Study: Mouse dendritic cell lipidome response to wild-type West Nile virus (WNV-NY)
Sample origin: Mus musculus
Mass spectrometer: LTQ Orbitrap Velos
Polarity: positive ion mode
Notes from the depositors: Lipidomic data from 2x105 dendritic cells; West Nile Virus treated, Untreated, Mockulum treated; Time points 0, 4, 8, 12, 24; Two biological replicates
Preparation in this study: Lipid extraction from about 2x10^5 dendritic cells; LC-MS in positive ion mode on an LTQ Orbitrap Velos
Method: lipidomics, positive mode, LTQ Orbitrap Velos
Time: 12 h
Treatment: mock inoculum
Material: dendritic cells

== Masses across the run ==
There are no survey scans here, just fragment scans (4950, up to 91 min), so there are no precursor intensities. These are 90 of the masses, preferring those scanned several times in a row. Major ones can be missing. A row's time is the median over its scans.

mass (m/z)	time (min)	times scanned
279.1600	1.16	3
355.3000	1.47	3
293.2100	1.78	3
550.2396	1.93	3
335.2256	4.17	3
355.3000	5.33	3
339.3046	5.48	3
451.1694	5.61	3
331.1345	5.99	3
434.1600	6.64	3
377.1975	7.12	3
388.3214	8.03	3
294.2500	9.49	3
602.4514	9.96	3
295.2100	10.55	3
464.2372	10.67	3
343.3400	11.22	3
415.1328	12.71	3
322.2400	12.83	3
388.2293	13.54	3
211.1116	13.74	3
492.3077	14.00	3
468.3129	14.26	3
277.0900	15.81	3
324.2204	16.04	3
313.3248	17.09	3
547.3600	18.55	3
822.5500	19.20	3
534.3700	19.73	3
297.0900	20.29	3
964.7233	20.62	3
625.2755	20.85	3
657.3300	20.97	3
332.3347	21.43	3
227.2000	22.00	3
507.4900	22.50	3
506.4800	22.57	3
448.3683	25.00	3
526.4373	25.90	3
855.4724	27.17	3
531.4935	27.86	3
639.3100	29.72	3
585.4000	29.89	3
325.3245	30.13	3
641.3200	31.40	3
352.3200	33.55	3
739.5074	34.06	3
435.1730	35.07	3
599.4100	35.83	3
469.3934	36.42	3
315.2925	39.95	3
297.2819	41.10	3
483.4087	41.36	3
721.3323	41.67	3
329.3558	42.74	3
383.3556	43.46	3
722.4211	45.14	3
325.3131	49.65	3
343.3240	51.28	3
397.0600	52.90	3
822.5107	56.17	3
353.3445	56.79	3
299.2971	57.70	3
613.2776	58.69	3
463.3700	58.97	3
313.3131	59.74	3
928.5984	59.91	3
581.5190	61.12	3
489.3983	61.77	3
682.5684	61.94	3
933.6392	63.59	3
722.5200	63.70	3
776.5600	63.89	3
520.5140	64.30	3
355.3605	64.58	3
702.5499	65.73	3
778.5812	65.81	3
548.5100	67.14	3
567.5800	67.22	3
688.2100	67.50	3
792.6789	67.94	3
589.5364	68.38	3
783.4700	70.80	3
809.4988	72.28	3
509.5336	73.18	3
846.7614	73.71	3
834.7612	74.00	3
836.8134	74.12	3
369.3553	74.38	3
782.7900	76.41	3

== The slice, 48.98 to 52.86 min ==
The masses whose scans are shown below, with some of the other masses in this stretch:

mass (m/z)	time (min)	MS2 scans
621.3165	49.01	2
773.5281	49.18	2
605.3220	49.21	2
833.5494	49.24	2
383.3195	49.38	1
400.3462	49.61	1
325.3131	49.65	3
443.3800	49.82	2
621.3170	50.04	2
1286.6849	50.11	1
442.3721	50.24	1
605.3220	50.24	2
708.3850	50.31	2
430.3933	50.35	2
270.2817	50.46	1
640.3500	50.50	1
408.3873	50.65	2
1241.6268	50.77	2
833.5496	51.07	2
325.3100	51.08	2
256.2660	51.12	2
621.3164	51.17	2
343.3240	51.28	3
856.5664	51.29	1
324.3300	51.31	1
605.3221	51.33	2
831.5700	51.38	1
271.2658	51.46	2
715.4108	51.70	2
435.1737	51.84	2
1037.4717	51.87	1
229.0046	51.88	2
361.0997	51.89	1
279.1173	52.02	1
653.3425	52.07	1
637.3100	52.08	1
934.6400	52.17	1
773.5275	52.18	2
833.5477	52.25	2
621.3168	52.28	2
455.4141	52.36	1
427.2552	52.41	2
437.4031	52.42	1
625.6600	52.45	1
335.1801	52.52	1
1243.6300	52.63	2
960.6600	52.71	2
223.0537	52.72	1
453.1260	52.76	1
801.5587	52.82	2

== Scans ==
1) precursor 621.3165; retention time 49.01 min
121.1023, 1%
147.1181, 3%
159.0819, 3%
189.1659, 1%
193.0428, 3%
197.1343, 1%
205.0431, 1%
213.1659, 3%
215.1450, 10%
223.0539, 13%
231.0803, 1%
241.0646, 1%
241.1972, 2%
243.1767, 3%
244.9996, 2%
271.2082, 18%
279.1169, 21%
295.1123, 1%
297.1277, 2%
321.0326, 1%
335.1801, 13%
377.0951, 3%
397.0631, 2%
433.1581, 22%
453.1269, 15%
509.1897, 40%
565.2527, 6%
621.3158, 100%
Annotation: Likely formula C33H50O7P2 ([M+H]+, ion C33H51O7P2+). (p = 0.96).
Peak assignments:
  m/z 621.3158 C33H51O7P2+ (precursor)
  m/z 565.2527 C29H43O7P2+ loss of C4H8
  m/z 509.1897 C25H35O7P2+ loss of C8H16
  m/z 453.1269 C21H27O7P2+ loss of C12H24
  m/z 433.1581 C19H31O7P2+ loss of C14H20
  m/z 397.0631 C17H19O7P2+
  m/z 377.0951 C15H23O7P2+
  m/z 335.1801 C19H28O3P+
  m/z 297.1277 C15H22O4P+
  m/z 279.1169 C15H20O3P+
  m/z 271.2082 C19H27O+
  m/z 244.9996 C5H11O7P2+
  m/z 243.1767 C17H23O+
  m/z 223.0539 C11H12O3P+
  m/z 215.1450 C15H19O+
  m/z 213.1659 C16H21+
  m/z 159.0819 C11H11O+
  m/z 147.1181 C11H15+

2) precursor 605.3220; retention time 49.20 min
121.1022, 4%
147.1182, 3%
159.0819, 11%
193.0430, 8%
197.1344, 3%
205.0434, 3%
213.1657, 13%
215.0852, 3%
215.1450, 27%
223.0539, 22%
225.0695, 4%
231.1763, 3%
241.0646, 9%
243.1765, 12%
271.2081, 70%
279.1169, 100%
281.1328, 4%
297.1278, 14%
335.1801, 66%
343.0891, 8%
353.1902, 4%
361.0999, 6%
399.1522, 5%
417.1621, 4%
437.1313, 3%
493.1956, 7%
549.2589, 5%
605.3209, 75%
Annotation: Bis (2,4-di-tert-butylphenyl) pentaerythritol diphosphite, CC(C)(C)c1ccc(OP2OCC3(CO2)COP(Oc2ccc(C(C)(C)C)cc2C(C)(C)C)OC3)c(C(C)(C)C)c1 or a close isomer (C33H50O6P2, [M+H]+). (p = 0.91).
Peak assignments:
  m/z 605.3209 C33H51O6P2+ (precursor)
  m/z 549.2589 C29H43O6P2+ loss of C4H8
  m/z 493.1956 C25H35O6P2+ loss of C8H16
  m/z 399.1522 C19H29O5P2+
  m/z 361.0999 C15H23O6P2+
  m/z 343.0891 C15H21O5P2+
  m/z 335.1801 C19H28O3P+
  m/z 279.1169 C15H20O3P+
  m/z 271.2081 C19H27O+
  m/z 243.1765 C17H23O+
  m/z 223.0539 C11H12O3P+
  m/z 215.1450 C15H19O+
  m/z 213.1657 C16H21+
  m/z 159.0819 C11H11O+
Chance of each structure for C33H50O6P2 [M+H]+:
  0.41 Bis (2,4-di-tert-butylphenyl) pentaerythritol diphosphite, CC(C)(C)c1ccc(OP2OCC3(CO2)COP(Oc2ccc(C(C)(C)C)cc2C(C)(C)C)OC3)c(C(C)(C)C)c1
  0.59 none of these

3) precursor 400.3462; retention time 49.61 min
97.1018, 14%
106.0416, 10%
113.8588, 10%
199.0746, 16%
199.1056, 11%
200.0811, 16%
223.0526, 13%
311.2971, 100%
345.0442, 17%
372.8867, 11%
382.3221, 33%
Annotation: Ion formula C23H46NO4+; adduct and structure open. (p = 1.00).
Peak assignments:
  m/z 311.2971 C20H39O2+ loss of C3H7NO2
  m/z 106.0416 C7H6O+•
  m/z 97.1018 C7H13+

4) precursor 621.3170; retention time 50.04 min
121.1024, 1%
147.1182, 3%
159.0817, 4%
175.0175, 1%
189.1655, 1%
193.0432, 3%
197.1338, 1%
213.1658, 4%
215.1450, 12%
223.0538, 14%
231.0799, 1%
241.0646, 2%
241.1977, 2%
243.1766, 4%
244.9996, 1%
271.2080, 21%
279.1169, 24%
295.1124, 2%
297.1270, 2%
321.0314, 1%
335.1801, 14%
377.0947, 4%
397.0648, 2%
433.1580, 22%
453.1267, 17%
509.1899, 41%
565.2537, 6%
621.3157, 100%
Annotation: Likely formula C33H50O7P2 ([M+H]+, ion C33H51O7P2+). (p = 0.96).
Peak assignments:
  m/z 621.3157 C33H51O7P2+ (precursor)
  m/z 565.2537 C29H43O7P2+ loss of C4H8
  m/z 509.1899 C25H35O7P2+ loss of C8H16
  m/z 453.1267 C21H27O7P2+ loss of C12H24
  m/z 433.1580 C19H31O7P2+ loss of C14H20
  m/z 397.0648 C17H19O7P2+
  m/z 377.0947 C15H23O7P2+
  m/z 335.1801 C19H28O3P+
  m/z 297.1270 C15H22O4P+
  m/z 279.1169 C15H20O3P+
  m/z 271.2080 C19H27O+
  m/z 243.1766 C17H23O+
  m/z 241.1977 C18H25+
  m/z 241.0646 C11H14O4P+
  m/z 223.0538 C11H12O3P+
  m/z 215.1450 C15H19O+
  m/z 213.1658 C16H21+
  m/z 159.0817 C11H11O+
  m/z 147.1182 C11H15+

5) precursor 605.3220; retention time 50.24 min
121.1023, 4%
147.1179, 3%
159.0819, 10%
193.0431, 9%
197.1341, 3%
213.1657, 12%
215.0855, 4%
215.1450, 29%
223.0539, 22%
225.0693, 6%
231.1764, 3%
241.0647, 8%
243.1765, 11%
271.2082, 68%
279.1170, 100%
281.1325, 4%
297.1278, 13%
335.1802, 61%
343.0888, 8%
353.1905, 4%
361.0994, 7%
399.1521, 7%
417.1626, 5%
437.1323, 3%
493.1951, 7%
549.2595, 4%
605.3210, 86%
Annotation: Bis (2,4-di-tert-butylphenyl) pentaerythritol diphosphite, CC(C)(C)c1ccc(OP2OCC3(CO2)COP(Oc2ccc(C(C)(C)C)cc2C(C)(C)C)OC3)c(C(C)(C)C)c1 or a close isomer (C33H50O6P2, [M+H]+). (p = 0.91). Class: Benzene and substituted derivatives.
Peak assignments:
  m/z 605.3210 C33H51O6P2+ (precursor)
  m/z 549.2595 C29H43O6P2+ loss of C4H8
  m/z 493.1951 C25H35O6P2+ loss of C8H16
  m/z 417.1626 C19H31O6P2+ loss of C14H20
  m/z 399.1521 C19H29O5P2+
  m/z 361.0994 C15H23O6P2+
  m/z 343.0888 C15H21O5P2+
  m/z 335.1802 C19H28O3P+
  m/z 279.1170 C15H20O3P+
  m/z 271.2082 C19H27O+
  m/z 243.1765 C17H23O+
  m/z 225.0693 C11H14O3P+
  m/z 223.0539 C11H12O3P+
  m/z 215.1450 C15H19O+
  m/z 215.0855 C10H16O3P+
  m/z 213.1657 C16H21+
  m/z 159.0819 C11H11O+
  m/z 121.1023 C9H13+
Chance of each structure for C33H50O6P2 [M+H]+:
  0.41 Bis (2,4-di-tert-butylphenyl) pentaerythritol diphosphite, CC(C)(C)c1ccc(OP2OCC3(CO2)COP(Oc2ccc(C(C)(C)C)cc2C(C)(C)C)OC3)c(C(C)(C)C)c1
  0.59 none of these

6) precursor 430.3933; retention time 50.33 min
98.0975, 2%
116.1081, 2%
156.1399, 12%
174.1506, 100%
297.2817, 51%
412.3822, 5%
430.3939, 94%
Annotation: Likely formula C25H51NO4 ([M+H]+, ion C25H52NO4+). (p = 0.98). Class: Fatty Acyls.
Peak assignments:
  m/z 430.3939 C25H52NO4+ (precursor)
  m/z 412.3822 C25H50NO3+ loss of H2O
  m/z 297.2817 C19H37O2+ loss of C6H15NO2
  m/z 174.1506 C9H20NO2+
  m/z 156.1399 C9H18NO+
Chance of each structure for C25H51NO4 [M+H]+:
  0.17 CCCCCCCCCCCCCCCC(=O)OC(C)CN(CC(C)O)CC(C)O (in silico)
  0.83 none of these

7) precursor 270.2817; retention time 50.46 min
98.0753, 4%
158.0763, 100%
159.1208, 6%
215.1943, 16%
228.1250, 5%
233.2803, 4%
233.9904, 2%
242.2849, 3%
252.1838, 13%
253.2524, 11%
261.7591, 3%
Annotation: Tentative composition C17H36NO+. Much of the strong signal is not assigned to this ion.

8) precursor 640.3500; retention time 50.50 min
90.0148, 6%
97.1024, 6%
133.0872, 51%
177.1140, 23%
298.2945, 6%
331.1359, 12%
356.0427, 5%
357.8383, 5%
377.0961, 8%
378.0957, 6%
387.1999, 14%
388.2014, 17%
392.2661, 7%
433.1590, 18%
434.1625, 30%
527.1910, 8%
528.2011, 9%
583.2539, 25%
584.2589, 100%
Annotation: Small ions: 133.0872 C6H13O3+, 97.1024 C7H13+. Possible markers: 133.0872 (polyethylene glycol unit). No formula scored well. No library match.

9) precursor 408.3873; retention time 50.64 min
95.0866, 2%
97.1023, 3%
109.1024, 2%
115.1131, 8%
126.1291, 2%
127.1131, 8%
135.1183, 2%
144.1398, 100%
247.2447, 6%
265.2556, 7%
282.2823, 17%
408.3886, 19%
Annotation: Ion formula C26H50NO2+; adduct and structure open. (p = 0.92).
Peak assignments:
  m/z 408.3886 C26H50NO2+ (precursor)
  m/z 282.2823 C18H36NO+ loss of C8H14O
  m/z 265.2556 C18H33O+ loss of C8H17NO
  m/z 247.2447 C18H31+ loss of C8H19NO2
  m/z 144.1398 C8H18NO+
  m/z 127.1131 C8H15O+
  m/z 115.1131 C7H15O+

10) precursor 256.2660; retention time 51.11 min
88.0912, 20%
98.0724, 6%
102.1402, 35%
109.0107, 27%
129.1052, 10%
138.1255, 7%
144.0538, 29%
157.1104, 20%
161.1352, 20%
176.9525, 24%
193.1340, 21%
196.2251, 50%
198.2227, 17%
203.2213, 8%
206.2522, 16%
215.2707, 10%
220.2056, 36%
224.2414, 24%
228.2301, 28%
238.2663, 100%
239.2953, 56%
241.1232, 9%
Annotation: Tentative composition C16H34NO+. Much of the strong signal is not assigned to this ion.

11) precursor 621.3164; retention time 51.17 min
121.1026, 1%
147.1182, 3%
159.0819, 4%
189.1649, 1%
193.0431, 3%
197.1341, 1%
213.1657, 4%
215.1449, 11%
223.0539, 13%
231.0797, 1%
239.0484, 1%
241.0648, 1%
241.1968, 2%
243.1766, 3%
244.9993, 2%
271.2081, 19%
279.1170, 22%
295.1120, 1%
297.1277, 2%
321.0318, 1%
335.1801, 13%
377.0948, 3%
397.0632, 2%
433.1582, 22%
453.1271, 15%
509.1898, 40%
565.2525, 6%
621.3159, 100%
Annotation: Likely formula C33H50O7P2 ([M+H]+, ion C33H51O7P2+). (p = 0.96).
Peak assignments:
  m/z 621.3159 C33H51O7P2+ (precursor)
  m/z 565.2525 C29H43O7P2+ loss of C4H8
  m/z 509.1898 C25H35O7P2+ loss of C8H16
  m/z 453.1271 C21H27O7P2+ loss of C12H24
  m/z 433.1582 C19H31O7P2+ loss of C14H20
  m/z 397.0632 C17H19O7P2+
  m/z 377.0948 C15H23O7P2+
  m/z 335.1801 C19H28O3P+
  m/z 297.1277 C15H22O4P+
  m/z 279.1170 C15H20O3P+
  m/z 271.2081 C19H27O+
  m/z 243.1766 C17H23O+
  m/z 241.1968 C18H25+
  m/z 223.0539 C11H12O3P+
  m/z 215.1449 C15H19O+
  m/z 213.1657 C16H21+
  m/z 159.0819 C11H11O+
  m/z 147.1182 C11H15+

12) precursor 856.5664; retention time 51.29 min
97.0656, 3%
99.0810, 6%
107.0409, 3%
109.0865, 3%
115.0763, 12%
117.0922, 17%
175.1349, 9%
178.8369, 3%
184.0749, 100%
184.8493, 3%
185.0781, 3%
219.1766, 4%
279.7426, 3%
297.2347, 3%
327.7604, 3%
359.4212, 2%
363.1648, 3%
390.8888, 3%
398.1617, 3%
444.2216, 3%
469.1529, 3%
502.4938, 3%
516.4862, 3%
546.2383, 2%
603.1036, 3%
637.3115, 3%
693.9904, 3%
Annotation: Small ions: 117.0922 C6H13O2+, 115.0763 C6H11O2+. No formula scored well. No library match.

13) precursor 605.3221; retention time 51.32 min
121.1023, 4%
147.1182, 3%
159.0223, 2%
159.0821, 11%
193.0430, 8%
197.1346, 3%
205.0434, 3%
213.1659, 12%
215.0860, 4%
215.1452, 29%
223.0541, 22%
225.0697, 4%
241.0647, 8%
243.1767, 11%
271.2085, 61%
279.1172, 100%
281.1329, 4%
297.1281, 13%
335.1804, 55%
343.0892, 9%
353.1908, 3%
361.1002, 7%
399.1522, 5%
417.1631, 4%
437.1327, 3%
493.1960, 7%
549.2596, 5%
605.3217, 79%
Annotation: Bis (2,4-di-tert-butylphenyl) pentaerythritol diphosphite, CC(C)(C)c1ccc(OP2OCC3(CO2)COP(Oc2ccc(C(C)(C)C)cc2C(C)(C)C)OC3)c(C(C)(C)C)c1 or a close isomer (C33H50O6P2, [M+H]+). (p = 0.91).
Peak assignments:
  m/z 605.3217 C33H51O6P2+ (precursor)
  m/z 549.2596 C29H43O6P2+ loss of C4H8
  m/z 493.1960 C25H35O6P2+ loss of C8H16
  m/z 417.1631 C19H31O6P2+ loss of C14H20
  m/z 399.1522 C19H29O5P2+
  m/z 361.1002 C15H23O6P2+
  m/z 343.0892 C15H21O5P2+
  m/z 335.1804 C19H28O3P+
  m/z 279.1172 C15H20O3P+
  m/z 271.2085 C19H27O+
  m/z 243.1767 C17H23O+
  m/z 223.0541 C11H12O3P+
  m/z 215.1452 C15H19O+
  m/z 213.1659 C16H21+
  m/z 159.0821 C11H11O+
Chance of each structure for C33H50O6P2 [M+H]+:
  0.41 Bis (2,4-di-tert-butylphenyl) pentaerythritol diphosphite, CC(C)(C)c1ccc(OP2OCC3(CO2)COP(Oc2ccc(C(C)(C)C)cc2C(C)(C)C)OC3)c(C(C)(C)C)c1
  0.59 none of these

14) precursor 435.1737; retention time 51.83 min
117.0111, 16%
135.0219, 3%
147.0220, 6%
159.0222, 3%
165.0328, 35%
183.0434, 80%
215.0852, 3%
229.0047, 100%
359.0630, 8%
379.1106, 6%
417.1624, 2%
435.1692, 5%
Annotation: Likely formula C19H32O7P2 ([M+H]+, ion C19H33O7P2+). (p = 0.94).
Peak assignments:
  m/z 435.1692 C19H33O7P2+ (precursor)
  m/z 379.1106 C15H25O7P2+ loss of C4H8
  m/z 229.0047 C5H11O6P2+
  m/z 165.0328 C5H10O4P+
  m/z 147.0220 C5H8O3P+
Chance of each structure for C19H32O7P2 [M+H]+:
  0.20 CC(C)(C)c1ccc(OP2OCC(CO)(COP(O)O)CO2)c(C(C)(C)C)c1 (in silico)
  0.80 none of these

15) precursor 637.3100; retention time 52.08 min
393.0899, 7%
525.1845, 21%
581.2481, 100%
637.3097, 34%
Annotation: Mass differences fit C4H8 to 581.2481. Tentative formulas, best first: C33H49O10S+, score 0.18; C29H49O15+, score 0.14. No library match.

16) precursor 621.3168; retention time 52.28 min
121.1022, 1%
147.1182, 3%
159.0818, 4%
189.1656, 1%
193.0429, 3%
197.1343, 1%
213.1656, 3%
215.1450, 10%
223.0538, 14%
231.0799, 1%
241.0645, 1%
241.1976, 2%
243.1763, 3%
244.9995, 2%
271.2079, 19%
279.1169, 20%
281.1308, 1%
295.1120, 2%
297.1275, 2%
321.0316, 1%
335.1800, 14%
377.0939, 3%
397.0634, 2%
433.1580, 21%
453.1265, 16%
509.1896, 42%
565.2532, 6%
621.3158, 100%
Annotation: Likely formula C33H50O7P2 ([M+H]+, ion C33H51O7P2+). (p = 0.96).
Peak assignments:
  m/z 621.3158 C33H51O7P2+ (precursor)
  m/z 565.2532 C29H43O7P2+ loss of C4H8
  m/z 509.1896 C25H35O7P2+ loss of C8H16
  m/z 453.1265 C21H27O7P2+ loss of C12H24
  m/z 433.1580 C19H31O7P2+ loss of C14H20
  m/z 397.0634 C17H19O7P2+
  m/z 377.0939 C15H23O7P2+
  m/z 335.1800 C19H28O3P+
  m/z 295.1120 C15H20O4P+
  m/z 279.1169 C15H20O3P+
  m/z 271.2079 C19H27O+
  m/z 244.9995 C5H11O7P2+
  m/z 243.1763 C17H23O+
  m/z 223.0538 C11H12O3P+
  m/z 215.1450 C15H19O+
  m/z 213.1656 C16H21+
  m/z 159.0818 C11H11O+
  m/z 147.1182 C11H15+

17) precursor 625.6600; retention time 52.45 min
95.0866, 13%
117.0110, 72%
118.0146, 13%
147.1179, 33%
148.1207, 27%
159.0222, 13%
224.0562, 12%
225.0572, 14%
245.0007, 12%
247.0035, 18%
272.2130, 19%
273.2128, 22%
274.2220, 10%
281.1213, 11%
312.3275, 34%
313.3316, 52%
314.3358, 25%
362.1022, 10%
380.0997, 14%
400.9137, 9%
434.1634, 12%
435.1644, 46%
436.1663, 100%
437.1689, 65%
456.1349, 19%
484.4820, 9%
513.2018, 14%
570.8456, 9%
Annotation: Possibly a dimer of the ion at 313.3316. Small ions: 147.1179 C11H15+, 95.0866 C7H11+. No formula scored well. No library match.

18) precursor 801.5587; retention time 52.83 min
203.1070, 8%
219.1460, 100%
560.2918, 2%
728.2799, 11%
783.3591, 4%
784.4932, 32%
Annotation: Tentative composition C48H73N4O6+. This ion alone may not settle the call.

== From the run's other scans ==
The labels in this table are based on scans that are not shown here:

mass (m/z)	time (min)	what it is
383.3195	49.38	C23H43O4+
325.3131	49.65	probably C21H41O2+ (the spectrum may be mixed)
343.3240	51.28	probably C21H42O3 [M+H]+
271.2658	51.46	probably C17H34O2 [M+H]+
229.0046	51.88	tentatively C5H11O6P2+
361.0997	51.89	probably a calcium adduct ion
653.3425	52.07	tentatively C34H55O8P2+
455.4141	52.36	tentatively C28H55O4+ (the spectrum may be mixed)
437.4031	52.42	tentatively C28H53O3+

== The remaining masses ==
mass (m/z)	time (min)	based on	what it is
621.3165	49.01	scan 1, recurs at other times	probably C33H50O7P2 [M+H]+ (perhaps background, or a peak's tail)
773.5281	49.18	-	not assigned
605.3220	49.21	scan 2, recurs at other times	Bis (2,4-di-tert-butylphenyl) pentaerythritol diphosphite or an isomer, C33H50O6P2 [M+H]+, usually a lab contaminant (perhaps background, or a peak's tail)
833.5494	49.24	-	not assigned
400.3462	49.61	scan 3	C23H46NO4+
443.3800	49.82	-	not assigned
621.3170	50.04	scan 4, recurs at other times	probably C33H50O7P2 [M+H]+ (perhaps background, or a peak's tail)
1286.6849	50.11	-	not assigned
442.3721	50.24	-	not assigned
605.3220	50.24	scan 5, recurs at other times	Bis (2,4-di-tert-butylphenyl) pentaerythritol diphosphite or an isomer, C33H50O6P2 [M+H]+, usually a lab contaminant (perhaps background, or a peak's tail)
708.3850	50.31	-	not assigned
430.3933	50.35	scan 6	probably C25H51NO4 [M+H]+
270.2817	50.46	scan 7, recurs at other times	tentatively C17H36NO+ (the spectrum may be mixed) (perhaps background, or a peak's tail)
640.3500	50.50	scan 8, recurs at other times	not assigned (perhaps background, or a peak's tail)
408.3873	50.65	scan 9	C26H50NO2+
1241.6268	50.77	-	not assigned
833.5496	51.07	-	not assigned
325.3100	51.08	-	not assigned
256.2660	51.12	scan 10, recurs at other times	tentatively C16H34NO+ (the spectrum may be mixed) (perhaps background, or a peak's tail)
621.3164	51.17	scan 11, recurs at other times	probably C33H50O7P2 [M+H]+ (perhaps background, or a peak's tail)
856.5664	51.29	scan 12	not assigned
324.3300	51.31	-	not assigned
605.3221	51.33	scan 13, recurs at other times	Bis (2,4-di-tert-butylphenyl) pentaerythritol diphosphite or an isomer, C33H50O6P2 [M+H]+, usually a lab contaminant (perhaps background, or a peak's tail)
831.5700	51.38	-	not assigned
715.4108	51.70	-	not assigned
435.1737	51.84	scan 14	probably C19H32O7P2 [M+H]+
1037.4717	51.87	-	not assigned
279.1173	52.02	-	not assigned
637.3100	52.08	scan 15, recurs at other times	not assigned (perhaps background, or a peak's tail)
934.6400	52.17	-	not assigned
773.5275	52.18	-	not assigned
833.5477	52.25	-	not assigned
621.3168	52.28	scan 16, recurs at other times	probably C33H50O7P2 [M+H]+ (perhaps background, or a peak's tail)
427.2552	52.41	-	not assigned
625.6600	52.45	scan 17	not assigned
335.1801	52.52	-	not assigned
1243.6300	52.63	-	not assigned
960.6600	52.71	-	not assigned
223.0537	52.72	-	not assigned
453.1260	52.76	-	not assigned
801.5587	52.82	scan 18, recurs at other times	tentatively C48H73N4O6+ (perhaps background, or a peak's tail)